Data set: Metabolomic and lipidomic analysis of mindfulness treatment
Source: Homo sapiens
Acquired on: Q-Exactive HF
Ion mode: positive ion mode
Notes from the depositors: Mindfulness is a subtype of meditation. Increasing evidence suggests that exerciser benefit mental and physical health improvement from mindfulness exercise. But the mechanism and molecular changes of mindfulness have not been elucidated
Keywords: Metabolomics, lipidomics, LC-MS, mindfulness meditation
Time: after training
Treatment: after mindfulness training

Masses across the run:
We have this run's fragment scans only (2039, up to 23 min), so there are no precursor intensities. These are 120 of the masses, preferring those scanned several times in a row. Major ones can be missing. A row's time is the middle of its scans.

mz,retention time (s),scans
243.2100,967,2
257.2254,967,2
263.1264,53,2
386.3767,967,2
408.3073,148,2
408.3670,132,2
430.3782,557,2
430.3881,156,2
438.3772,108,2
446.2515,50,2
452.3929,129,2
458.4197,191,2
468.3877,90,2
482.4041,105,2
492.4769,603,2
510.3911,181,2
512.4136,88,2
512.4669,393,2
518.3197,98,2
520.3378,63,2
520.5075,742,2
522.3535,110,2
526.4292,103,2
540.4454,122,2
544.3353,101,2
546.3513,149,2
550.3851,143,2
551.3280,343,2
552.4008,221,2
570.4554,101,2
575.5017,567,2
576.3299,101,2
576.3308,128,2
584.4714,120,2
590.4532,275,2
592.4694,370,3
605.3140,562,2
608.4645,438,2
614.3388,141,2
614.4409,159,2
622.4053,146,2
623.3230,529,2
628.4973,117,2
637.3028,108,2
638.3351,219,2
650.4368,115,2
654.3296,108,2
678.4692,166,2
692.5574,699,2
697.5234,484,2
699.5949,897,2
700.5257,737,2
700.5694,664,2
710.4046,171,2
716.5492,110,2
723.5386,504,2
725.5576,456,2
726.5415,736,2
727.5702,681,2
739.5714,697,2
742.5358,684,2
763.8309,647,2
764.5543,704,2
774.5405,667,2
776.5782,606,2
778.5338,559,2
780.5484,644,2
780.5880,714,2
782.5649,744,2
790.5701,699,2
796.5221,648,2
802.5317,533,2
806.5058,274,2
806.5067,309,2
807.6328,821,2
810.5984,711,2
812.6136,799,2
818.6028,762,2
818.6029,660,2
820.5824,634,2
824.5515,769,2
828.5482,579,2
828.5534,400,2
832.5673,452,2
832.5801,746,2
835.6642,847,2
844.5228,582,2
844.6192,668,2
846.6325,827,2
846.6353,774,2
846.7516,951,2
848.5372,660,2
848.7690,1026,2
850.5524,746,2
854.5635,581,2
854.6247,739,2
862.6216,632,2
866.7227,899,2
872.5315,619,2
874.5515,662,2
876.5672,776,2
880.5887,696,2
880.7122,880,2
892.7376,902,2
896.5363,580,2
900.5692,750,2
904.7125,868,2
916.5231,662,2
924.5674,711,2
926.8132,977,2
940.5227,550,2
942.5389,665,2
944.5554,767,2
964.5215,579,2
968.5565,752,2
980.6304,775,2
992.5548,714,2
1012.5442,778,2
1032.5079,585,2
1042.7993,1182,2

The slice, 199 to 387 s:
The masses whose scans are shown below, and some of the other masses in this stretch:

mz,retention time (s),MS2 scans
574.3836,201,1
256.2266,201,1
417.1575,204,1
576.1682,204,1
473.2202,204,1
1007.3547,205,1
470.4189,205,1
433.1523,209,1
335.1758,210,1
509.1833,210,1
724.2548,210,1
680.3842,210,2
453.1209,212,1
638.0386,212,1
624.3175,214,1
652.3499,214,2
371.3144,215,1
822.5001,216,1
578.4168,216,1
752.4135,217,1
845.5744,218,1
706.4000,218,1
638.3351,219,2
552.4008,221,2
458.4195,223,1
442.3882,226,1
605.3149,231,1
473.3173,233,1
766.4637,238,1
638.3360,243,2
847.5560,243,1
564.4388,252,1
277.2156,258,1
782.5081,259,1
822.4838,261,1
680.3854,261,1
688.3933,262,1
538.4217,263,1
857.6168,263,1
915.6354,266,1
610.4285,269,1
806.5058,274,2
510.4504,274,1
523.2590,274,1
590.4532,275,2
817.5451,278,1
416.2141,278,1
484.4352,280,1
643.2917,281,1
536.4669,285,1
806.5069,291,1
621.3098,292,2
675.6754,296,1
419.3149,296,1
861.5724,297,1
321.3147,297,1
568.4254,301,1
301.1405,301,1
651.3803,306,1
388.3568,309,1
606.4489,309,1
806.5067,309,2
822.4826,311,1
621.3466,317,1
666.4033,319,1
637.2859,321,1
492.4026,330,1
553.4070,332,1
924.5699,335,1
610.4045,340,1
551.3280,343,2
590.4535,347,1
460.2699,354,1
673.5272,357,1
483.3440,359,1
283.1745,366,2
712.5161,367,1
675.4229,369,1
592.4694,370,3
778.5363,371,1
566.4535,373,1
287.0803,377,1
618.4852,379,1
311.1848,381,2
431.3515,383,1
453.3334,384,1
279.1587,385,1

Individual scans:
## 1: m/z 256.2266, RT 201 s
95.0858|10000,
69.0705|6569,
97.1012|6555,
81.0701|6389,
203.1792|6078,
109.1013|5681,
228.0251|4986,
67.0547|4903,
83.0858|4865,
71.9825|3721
Composition C15H30NO2+; not identified further. Estimated probability 1.00.
Peaks:
- m/z 203.1792 C15H23+ loss of 2 H2O + NH3
- m/z 109.1013 C8H13+
- m/z 97.1012 C7H13+
- m/z 95.0858 C7H11+
- m/z 83.0858 C6H11+
- m/z 81.0701 C6H9+
- m/z 69.0705 C5H9+
- m/z 67.0547 C5H7+

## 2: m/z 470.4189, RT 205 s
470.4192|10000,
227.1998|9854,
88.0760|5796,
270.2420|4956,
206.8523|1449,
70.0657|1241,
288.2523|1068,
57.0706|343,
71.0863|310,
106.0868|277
Composition C28H56NO4+; not identified further. Estimated probability 1.00. Class: Fatty Acyls.
Peaks:
- m/z 470.4192 precursor
- m/z 288.2523 C16H34NO3+
- m/z 270.2420 C16H32NO2+
- m/z 227.1998 C14H27O2+
- m/z 88.0760 C4H10NO+
- m/z 70.0657 C4H8N+

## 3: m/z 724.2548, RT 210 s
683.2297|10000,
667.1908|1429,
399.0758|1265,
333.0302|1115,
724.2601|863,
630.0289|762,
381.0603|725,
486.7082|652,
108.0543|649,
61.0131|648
Candidate ion formulas, none certain: C35H43NNaO14+, score 0.39. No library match.

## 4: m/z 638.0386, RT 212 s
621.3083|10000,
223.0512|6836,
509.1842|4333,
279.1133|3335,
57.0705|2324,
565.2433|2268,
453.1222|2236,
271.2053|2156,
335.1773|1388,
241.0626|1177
Low-mass fragments fit 57.0705 C4H9+. No formula scored well. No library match.

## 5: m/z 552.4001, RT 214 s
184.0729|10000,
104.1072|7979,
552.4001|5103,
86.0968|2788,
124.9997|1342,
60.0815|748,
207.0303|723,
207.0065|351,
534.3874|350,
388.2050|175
Level 3: LPC 20:0 | C28H58NO7P | [M+H]+.
Peaks:
- m/z 552.4001 precursor
- m/z 184.0729 C5H15NO4P+
- m/z 124.9997 C2H6O4P+
- m/z 104.1072 C5H14NO+
- m/z 86.0968 C5H12N+
- m/z 60.0815 C3H10N+

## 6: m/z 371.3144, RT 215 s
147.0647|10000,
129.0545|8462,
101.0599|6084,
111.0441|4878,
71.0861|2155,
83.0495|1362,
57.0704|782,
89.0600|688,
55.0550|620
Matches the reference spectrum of Di(2-ethylhexyl) adipate. Formula C22H42O4, ion [M+H]+, structure CCCCC(CC)COC(=O)CCCCC(=O)OCC(CC)CCCC. Compound class: Fatty Acyls.
Peaks:
- m/z 147.0647 C6H11O4+
- m/z 129.0545 C6H9O3+
- m/z 111.0441 C6H7O2+
- m/z 101.0599 C5H9O2+
- m/z 83.0495 C5H7O+
- m/z 71.0861 C5H11+
- m/z 57.0704 C4H9+
- m/z 55.0550 C4H7+

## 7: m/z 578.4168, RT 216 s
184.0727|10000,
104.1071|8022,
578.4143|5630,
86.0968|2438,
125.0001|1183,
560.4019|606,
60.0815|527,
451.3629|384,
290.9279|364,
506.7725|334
Level 3: LPC 22:1 | C30H60NO7P | [M+H]+. The chain is known only by its carbons and double bonds.
Peaks:
- m/z 578.4143 precursor
- m/z 184.0727 C5H15NO4P+
- m/z 125.0001 C2H6O4P+
- m/z 104.1071 C5H14NO+
- m/z 86.0968 C5H12N+
- m/z 60.0815 C3H10N+

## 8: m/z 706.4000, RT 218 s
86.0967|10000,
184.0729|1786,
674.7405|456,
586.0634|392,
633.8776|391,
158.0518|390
Low-mass fragments fit 86.0967 C5H12N+. Candidate ion formulas, none certain: C34H60NO14+, score 0.18. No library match.

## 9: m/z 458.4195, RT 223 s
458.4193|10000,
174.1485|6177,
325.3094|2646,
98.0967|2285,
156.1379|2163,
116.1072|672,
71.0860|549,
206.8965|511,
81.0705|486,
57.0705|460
Likely formula C27H55NO4 ([M+H]+, ion C27H56NO4+). Estimated probability 0.90. Class: Fatty Acyls.
Structure candidates for C27H55NO4 [M+H]+, most likely first:
- CCCCCCCCCCCCCCCCCC(=O)OC(C)CN(CC(C)O)CC(C)O (in silico), p=0.10
- other, p=0.90
Peaks:
- m/z 458.4193 precursor
- m/z 325.3094 C21H41O2+
- m/z 174.1485 C9H20NO2+
- m/z 156.1379 C9H18NO+
- m/z 116.1072 C6H14NO+
- m/z 98.0967 C6H12N+
- m/z 81.0705 C6H9+
- m/z 71.0860 C5H11+
- m/z 57.0705 C4H9+

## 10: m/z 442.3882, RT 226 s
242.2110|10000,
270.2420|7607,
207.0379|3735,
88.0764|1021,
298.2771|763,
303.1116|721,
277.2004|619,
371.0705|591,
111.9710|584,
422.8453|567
Likely formula C26H51NO4 ([M+H]+, ion C26H52NO4+). Estimated probability 0.94. Class: Fatty Acyls.
Peaks:
- m/z 270.2420 C16H32NO2+
- m/z 242.2110 C14H28NO2+
- m/z 88.0764 C4H10NO+

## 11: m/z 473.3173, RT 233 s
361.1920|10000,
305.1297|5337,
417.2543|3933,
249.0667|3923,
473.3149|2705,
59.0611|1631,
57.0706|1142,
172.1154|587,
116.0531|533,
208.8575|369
Likely formula C29H45O3P ([M+H]+, ion C29H46O3P+). Estimated probability 0.90. Class: Benzene and substituted derivatives.
Structure candidates for C29H45O3P [M+H]+, most likely first:
- CC(C)(C)c1ccc(OP(C)(=O)Oc2ccc(C(C)(C)C)cc2C(C)(C)C)c(C(C)(C)C)c1, p=0.25
- bis(2,4-ditert-butylphenyl) methyl phosphite, COP(Oc1ccc(C(C)(C)C)cc1C(C)(C)C)Oc1ccc(C(C)(C)C)cc1C(C)(C)C, p=0.14
- Cc1cc(C(C)(C)C)c(OP(O)Oc2ccc(C(C)(C)C)cc2C(C)(C)C)c(C(C)(C)C)c1, p=0.11
- other, p=0.50
Peaks:
- m/z 473.3149 precursor
- m/z 417.2543 C25H38O3P+ loss of C4H8
- m/z 361.1920 C21H30O3P+
- m/z 305.1297 C17H22O3P+
- m/z 249.0667 C13H14O3P+
- m/z 57.0706 C4H9+

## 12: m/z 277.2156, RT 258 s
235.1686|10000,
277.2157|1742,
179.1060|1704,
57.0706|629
Likely formula C18H28O2 ([M+H]+, ion C18H29O2+). Estimated probability 0.97.
Peaks:
- m/z 277.2157 precursor
- m/z 235.1686 C15H23O2+ loss of C3H6
- m/z 179.1060 C11H15O2+ loss of C7H14
- m/z 57.0706 C4H9+

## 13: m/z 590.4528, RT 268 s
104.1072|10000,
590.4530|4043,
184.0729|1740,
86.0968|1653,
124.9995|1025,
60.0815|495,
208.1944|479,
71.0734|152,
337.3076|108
A weak lead: LPC O-24:2, C32H64NO6P, [M+H]+. Estimated probability 0.66.
Peaks:
- m/z 590.4530 precursor
- m/z 184.0729 C5H15NO4P+
- m/z 124.9995 C2H6O4P+
- m/z 104.1072 C5H14NO+
- m/z 86.0968 C5H12N+
- m/z 60.0815 C3H10N+

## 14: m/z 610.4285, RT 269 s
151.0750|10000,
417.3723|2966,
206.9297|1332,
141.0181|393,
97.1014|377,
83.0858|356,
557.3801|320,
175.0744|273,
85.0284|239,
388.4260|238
Likely formula C34H56O8 ([M+NH4]+, ion C34H60NO8+). Estimated probability 0.97. Class: Prenol lipids.
Structure candidates for C34H56O8 [M+NH4]+, most likely first:
- Cc1c(OC2OC(C(=O)O)C(O)C(O)C2O)cc2c(c1C)OC(C)(CCCC(C)CCCC(C)CCCC(C)C)CC2 (in silico), p=0.18
- Cc1cc(OC2OC(C(=O)O)C(O)C(O)C2O)c(C)c2c1OC(C)(CCCC(C)CCCC(C)CCCC(C)C)CC2 (in silico), p=0.03
- other, p=0.79
Peaks:
- m/z 417.3723 C28H49O2+
- m/z 151.0750 C9H11O2+

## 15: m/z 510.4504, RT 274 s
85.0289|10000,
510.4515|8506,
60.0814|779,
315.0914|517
Composition C31H60NO4+; not identified further. Estimated probability 0.94. Class: Fatty Acyls.
Peaks:
- m/z 510.4515 precursor
- m/z 85.0289 C4H5O2+
- m/z 60.0814 C3H10N+

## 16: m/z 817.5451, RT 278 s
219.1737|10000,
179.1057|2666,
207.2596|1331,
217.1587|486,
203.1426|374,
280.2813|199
Likely formula C48H69N3O7 ([M+NH4]+, ion C48H73N4O7+). Estimated probability 0.73.
Structure candidates for C48H69N3O7 [M+NH4]+, most likely first:
- CC(C)(C)c1cc(Cn2c(=O)n(Cc3cc(C(C)(C)C)c(O)c(C(C)(C)C)c3)c(=O)n(Cc3cc(C(C)(C)C)c(O)c(C(C)(C)CO)c3)c2=O)cc(C(C)(C)C)c1O (in silico), p=0.06
- CC(C)(C)c1cc(Cn2c(=O)n(Cc3cc(C(C)(C)C)c(O)c(C(C)(C)C)c3)c(=O)n(C(O)c3cc(C(C)(C)C)c(O)c(C(C)(C)C)c3)c2=O)cc(C(C)(C)C)c1O (in silico), p=0.06
- other, p=0.88
Peaks:
- m/z 219.1737 C15H23O+
- m/z 217.1587 C15H21O+
- m/z 179.1057 C9H13N3O+•

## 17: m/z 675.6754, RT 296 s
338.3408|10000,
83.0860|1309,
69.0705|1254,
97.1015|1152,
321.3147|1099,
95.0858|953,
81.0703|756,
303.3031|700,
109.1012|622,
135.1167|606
Composition C44H87N2O2+; not identified further. Estimated probability 0.99. Class: Fatty Acyls.
Peaks:
- m/z 338.3408 C22H44NO+
- m/z 321.3147 C22H41O+
- m/z 135.1167 C10H15+
- m/z 109.1012 C8H13+
- m/z 97.1015 C7H13+
- m/z 95.0858 C7H11+
- m/z 83.0860 C6H11+
- m/z 81.0703 C6H9+
- m/z 69.0705 C5H9+

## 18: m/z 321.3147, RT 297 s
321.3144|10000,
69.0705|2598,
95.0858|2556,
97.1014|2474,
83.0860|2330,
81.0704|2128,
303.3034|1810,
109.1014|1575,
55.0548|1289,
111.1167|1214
Composition C22H41O+; not identified further. Estimated probability 1.00. Class: Fatty Acyls. May be an in-source fragment.
Peaks:
- m/z 321.3144 precursor
- m/z 303.3034 C22H39+ loss of H2O
- m/z 111.1167 C8H15+
- m/z 109.1014 C8H13+
- m/z 97.1014 C7H13+
- m/z 95.0858 C7H11+
- m/z 83.0860 C6H11+
- m/z 81.0704 C6H9+
- m/z 69.0705 C5H9+
- m/z 55.0548 C4H7+

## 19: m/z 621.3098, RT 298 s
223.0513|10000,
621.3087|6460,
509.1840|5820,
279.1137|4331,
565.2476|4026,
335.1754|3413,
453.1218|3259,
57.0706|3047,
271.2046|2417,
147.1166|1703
Composition C33H51O7P2+; not identified further. Estimated probability 0.98. Class: Benzene and substituted derivatives.
Peaks:
- m/z 621.3087 precursor
- m/z 565.2476 C29H43O7P2+ loss of C4H8
- m/z 509.1840 C25H35O7P2+
- m/z 453.1218 C21H27O7P2+
- m/z 335.1754 C12H33O6P2+
- m/z 271.2046 C19H27O+
- m/z 223.0513 C11H12O3P+
- m/z 147.1166 C11H15+
- m/z 57.0706 C4H9+

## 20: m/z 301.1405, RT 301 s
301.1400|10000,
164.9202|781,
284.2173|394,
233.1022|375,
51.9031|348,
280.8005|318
Ion formula probably C16H22NaO4+.

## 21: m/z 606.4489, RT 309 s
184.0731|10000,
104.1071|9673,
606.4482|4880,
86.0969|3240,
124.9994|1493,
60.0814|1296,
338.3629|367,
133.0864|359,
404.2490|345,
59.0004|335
Lipid: LPC 24:1 (C32H64NO7P, [M+H]+). Double-bond position and branching are not determined.
Peaks:
- m/z 606.4482 precursor
- m/z 184.0731 C5H15NO4P+
- m/z 124.9994 C2H6O4P+
- m/z 104.1071 C5H14NO+
- m/z 86.0969 C5H12N+
- m/z 60.0814 C3H10N+

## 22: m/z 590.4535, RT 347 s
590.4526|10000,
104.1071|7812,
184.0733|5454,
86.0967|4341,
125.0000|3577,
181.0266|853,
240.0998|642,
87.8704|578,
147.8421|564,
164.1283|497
Composition C32H65NO6P+; not identified further. Estimated probability 0.98. Class: Glycerophospholipids.
Peaks:
- m/z 590.4526 precursor
- m/z 240.0998 C8H19NO5P+
- m/z 184.0733 C5H15NO4P+
- m/z 181.0266 C5H10O5P+
- m/z 164.1283 C7H18NO3+
- m/z 125.0000 C2H6O4P+
- m/z 104.1071 C5H14NO+
- m/z 86.0967 C5H12N+

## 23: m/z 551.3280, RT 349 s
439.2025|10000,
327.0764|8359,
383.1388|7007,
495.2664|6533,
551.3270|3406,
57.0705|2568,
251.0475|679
Tentatively bis(2,4-ditert-butylphenyl) phenyl phosphate, CC(C)(C)c1ccc(OP(=O)(Oc2ccccc2)Oc2ccc(C(C)(C)C)cc2C(C)(C)C)c(C(C)(C)C)c1 (C34H47O4P, [M+H]+). Estimated probability 0.68. Class: Organic phosphoric acids and derivatives.
Structure candidates for C34H47O4P [M+H]+, most likely first:
- bis(2,4-ditert-butylphenyl) phenyl phosphate, CC(C)(C)c1ccc(OP(=O)(Oc2ccccc2)Oc2ccc(C(C)(C)C)cc2C(C)(C)C)c(C(C)(C)C)c1, p=0.68
- other, p=0.32
Peaks:
- m/z 551.3270 precursor
- m/z 495.2664 C30H40O4P+ loss of C4H8
- m/z 439.2025 C26H32O4P+
- m/z 251.0475 C12H12O4P+
- m/z 57.0705 C4H9+

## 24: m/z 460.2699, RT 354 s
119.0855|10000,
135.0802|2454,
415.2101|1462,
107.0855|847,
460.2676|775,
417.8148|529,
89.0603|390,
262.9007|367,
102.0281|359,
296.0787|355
Low-mass fragments fit 119.0855 C9H11+, 107.0855 C8H11+. Candidate ion formulas, none certain: C26H38NO6+, score 0.14. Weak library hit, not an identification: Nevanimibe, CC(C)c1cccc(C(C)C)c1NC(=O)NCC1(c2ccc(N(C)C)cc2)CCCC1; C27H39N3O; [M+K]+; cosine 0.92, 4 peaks.

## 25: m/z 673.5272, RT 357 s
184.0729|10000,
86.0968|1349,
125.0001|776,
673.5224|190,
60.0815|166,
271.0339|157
Level 3: SM 32:2;O2 | C37H73N2O6P | [M+H]+. Only the total of carbons and double bonds is known.
Peaks:
- m/z 673.5224 precursor
- m/z 184.0729 C5H15NO4P+
- m/z 125.0001 C2H6O4P+
- m/z 86.0968 C5H12N+

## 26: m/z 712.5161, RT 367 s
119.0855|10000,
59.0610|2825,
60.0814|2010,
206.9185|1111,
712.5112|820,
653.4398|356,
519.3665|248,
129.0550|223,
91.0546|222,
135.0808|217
Low-mass fragments fit 119.0855 C9H11+, 60.0814 C3H10N+, 59.0610 C2H7N2+. No formula scored well. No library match.

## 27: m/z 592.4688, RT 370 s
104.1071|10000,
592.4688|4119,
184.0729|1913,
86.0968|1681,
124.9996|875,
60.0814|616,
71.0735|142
[M+H]+ of LPC O-24:1, C32H66NO6P. Estimated probability 0.95.
Peaks:
- m/z 592.4688 precursor
- m/z 184.0729 C5H15NO4P+
- m/z 124.9996 C2H6O4P+
- m/z 104.1071 C5H14NO+
- m/z 86.0968 C5H12N+
- m/z 60.0814 C3H10N+

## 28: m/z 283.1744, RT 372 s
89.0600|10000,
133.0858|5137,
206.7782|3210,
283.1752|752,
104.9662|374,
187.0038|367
[M+H]+ of C12H26O7, probably Hexaethylene glycol, OCCOCCOCCOCCOCCOCCO. Estimated probability 0.88. Class: Organooxygen compounds.
Structure candidates for C12H26O7 [M+H]+, most likely first:
- Hexaethylene glycol, OCCOCCOCCOCCOCCOCCO, p=0.88
- other, p=0.12
Peaks:
- m/z 283.1752 precursor
- m/z 133.0858 C6H13O3+
- m/z 89.0600 C4H9O2+

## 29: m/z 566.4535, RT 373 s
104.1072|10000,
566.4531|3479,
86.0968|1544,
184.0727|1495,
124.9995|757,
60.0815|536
Composition C30H65NO6P+; not identified further. Estimated probability 1.00. Class: Glycerophospholipids.
Peaks:
- m/z 566.4531 precursor
- m/z 184.0727 C5H15NO4P+
- m/z 124.9995 C2H6O4P+
- m/z 104.1072 C5H14NO+
- m/z 86.0968 C5H12N+
- m/z 60.0815 C3H10N+

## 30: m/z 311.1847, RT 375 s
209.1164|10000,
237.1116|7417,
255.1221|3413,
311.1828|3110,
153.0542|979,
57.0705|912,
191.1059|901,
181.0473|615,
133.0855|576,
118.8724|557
Likely formula C17H26O5 ([M+H]+, ion C17H27O5+). Estimated probability 0.82.
Peaks:
- m/z 311.1828 precursor
- m/z 255.1221 C13H19O5+ loss of C4H8
- m/z 237.1116 C13H17O4+ loss of C4H10O
- m/z 209.1164 C12H17O3+
- m/z 153.0542 C8H9O3+
- m/z 57.0705 C4H9+

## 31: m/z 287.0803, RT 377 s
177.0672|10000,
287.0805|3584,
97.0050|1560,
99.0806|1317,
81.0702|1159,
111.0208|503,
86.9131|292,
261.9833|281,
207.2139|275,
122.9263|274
Tentatively CCC1(COP(C)(=O)OC)COP(C)(=O)OC1 or a related isomer (C9H20O6P2, [M+H]+). Estimated probability 0.53. Class: Organooxygen compounds.
Structure candidates for C9H20O6P2 [M+H]+, most likely first:
- CCC1(COP(C)(=O)OC)COP(C)(=O)OC1, p=0.48
- other, p=0.52
Peaks:
- m/z 287.0805 precursor
- m/z 177.0672 C7H14O3P+
- m/z 111.0208 C2H8O3P+
- m/z 99.0806 C6H11O+
- m/z 97.0050 CH6O3P+
- m/z 81.0702 C6H9+

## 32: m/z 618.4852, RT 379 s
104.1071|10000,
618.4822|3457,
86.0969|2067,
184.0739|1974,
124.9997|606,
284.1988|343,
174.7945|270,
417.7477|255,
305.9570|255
Composition C34H69NO6P+; not identified further. Estimated probability 0.91. Class: Glycerophospholipids.
Peaks:
- m/z 618.4822 precursor
- m/z 184.0739 C5H15NO4P+
- m/z 124.9997 C2H6O4P+
- m/z 104.1071 C5H14NO+
- m/z 86.0969 C5H12N+

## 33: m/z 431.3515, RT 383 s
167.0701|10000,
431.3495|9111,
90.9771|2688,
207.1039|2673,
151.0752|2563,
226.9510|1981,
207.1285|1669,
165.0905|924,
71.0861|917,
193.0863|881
Candidate ion formulas, none certain: C28H47O3+, score 0.70. Assuming C28H47O3+: fragment formulas: 193.0863 C11H13O3+, 167.0701 C9H11O3+, 165.0905 C10H13O2+, 151.0752 C9H11O2+, 71.0861 C5H11+. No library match.

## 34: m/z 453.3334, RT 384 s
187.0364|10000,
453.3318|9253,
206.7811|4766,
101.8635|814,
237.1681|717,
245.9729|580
Composition C28H46NaO3+; not identified further. This ion alone may not settle the call. Estimated probability 0.93.
Peaks:
- m/z 453.3318 precursor
- m/z 187.0364 C9H8NaO3+

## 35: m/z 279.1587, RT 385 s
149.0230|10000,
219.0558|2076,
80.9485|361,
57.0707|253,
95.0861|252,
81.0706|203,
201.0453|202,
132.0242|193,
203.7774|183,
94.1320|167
Likely formula C16H22O4 ([M+H]+, ion C16H23O4+). Estimated probability 0.98. Class: Benzene and substituted derivatives.
Peaks:
- m/z 149.0230 C8H5O3+

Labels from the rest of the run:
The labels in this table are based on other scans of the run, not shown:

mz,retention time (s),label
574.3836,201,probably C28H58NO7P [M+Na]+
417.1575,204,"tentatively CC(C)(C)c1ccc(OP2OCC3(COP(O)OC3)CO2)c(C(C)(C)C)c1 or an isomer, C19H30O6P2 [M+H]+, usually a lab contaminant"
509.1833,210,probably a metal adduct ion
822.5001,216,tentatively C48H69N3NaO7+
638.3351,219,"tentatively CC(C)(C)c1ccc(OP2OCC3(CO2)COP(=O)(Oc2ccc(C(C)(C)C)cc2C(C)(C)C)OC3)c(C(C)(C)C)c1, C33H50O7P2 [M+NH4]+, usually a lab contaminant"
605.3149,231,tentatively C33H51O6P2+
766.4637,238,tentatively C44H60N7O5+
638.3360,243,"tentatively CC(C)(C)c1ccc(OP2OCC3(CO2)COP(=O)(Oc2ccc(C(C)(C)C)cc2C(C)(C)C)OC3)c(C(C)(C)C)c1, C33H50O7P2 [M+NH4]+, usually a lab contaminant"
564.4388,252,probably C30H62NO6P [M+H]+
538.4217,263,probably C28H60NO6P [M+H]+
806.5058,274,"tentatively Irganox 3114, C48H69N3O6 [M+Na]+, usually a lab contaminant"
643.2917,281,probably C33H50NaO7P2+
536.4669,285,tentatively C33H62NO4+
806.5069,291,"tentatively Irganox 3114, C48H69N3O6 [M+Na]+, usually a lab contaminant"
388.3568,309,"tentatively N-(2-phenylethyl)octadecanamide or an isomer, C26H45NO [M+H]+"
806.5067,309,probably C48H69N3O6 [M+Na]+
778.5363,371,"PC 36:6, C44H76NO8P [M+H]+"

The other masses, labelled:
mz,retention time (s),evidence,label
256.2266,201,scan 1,C15H30NO2+
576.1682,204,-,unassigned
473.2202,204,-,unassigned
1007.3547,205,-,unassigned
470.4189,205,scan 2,C28H56NO4+
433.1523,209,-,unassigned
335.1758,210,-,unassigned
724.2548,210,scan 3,unassigned
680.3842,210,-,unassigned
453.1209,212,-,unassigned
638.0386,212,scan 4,unassigned
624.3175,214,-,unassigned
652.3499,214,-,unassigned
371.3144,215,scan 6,"putatively Di(2-ethylhexyl) adipate, C22H42O4 [M+H]+, usually a lab contaminant"
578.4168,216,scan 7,"LPC 22:1, C30H60NO7P [M+H]+"
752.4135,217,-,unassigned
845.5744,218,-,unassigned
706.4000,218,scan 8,unassigned
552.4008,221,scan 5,"LPC 20:0, C28H58NO7P [M+H]+"
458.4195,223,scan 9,probably C27H55NO4 [M+H]+
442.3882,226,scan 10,probably C26H51NO4 [M+H]+
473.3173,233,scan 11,probably C29H45O3P [M+H]+
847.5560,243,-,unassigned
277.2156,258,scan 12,probably C18H28O2 [M+H]+
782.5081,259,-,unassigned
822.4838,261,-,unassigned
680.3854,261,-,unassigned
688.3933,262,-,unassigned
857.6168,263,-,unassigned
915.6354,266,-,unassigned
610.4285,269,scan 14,probably C34H56O8 [M+NH4]+
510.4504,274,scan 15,C31H60NO4+
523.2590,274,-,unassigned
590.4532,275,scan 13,"tentatively LPC O-24:2, C32H64NO6P [M+H]+"
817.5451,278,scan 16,probably C48H69N3O7 [M+NH4]+
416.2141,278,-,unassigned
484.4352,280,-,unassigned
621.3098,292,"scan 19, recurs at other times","C33H51O7P2+ (perhaps background, or a peak's tail)"
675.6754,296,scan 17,C44H87N2O2+
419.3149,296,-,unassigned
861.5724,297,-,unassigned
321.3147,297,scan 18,C22H41O+
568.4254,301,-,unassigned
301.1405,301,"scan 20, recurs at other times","tentatively C16H22NaO4+ (perhaps background, or a peak's tail)"
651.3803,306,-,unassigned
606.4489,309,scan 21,"LPC 24:1, C32H64NO7P [M+H]+"
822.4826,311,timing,probably [M+K]+ of the molecule that gives 806.5067 (C48H69N3O6)
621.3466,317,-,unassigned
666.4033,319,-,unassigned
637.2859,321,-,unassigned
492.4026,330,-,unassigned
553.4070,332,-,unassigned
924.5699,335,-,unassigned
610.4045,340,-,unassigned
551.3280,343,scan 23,"tentatively bis(2,4-ditert-butylphenyl) phenyl phosphate, C34H47O4P [M+H]+, usually a lab contaminant"
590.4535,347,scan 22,C32H65NO6P+
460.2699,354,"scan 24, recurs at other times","unassigned (perhaps background, or a peak's tail)"
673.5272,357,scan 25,"SM 32:2;O2, C37H73N2O6P [M+H]+"
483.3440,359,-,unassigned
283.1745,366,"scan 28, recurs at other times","likely Hexaethylene glycol, C12H26O7 [M+H]+, usually a lab contaminant (perhaps background, or a peak's tail)"
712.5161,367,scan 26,unassigned
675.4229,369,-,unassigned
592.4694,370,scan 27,"LPC O-24:1, C32H66NO6P [M+H]+"
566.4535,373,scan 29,C30H65NO6P+
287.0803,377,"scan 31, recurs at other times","tentatively CCC1(COP(C)(=O)OC)COP(C)(=O)OC1 or an isomer, C9H20O6P2 [M+H]+, usually a lab contaminant (perhaps background, or a peak's tail)"
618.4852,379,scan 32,C34H69NO6P+
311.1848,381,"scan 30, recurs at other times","probably C17H26O5 [M+H]+ (perhaps background, or a peak's tail)"
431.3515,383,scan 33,unassigned
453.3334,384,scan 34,probably C28H46NaO3+
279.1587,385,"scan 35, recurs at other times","probably C16H22O4 [M+H]+ (perhaps background, or a peak's tail)"

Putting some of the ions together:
- At 309 s, 2 masses probably come from one molecule, C48H69N3O6: 806.5067 [M+Na]+ and 822.4826 [M+K]+.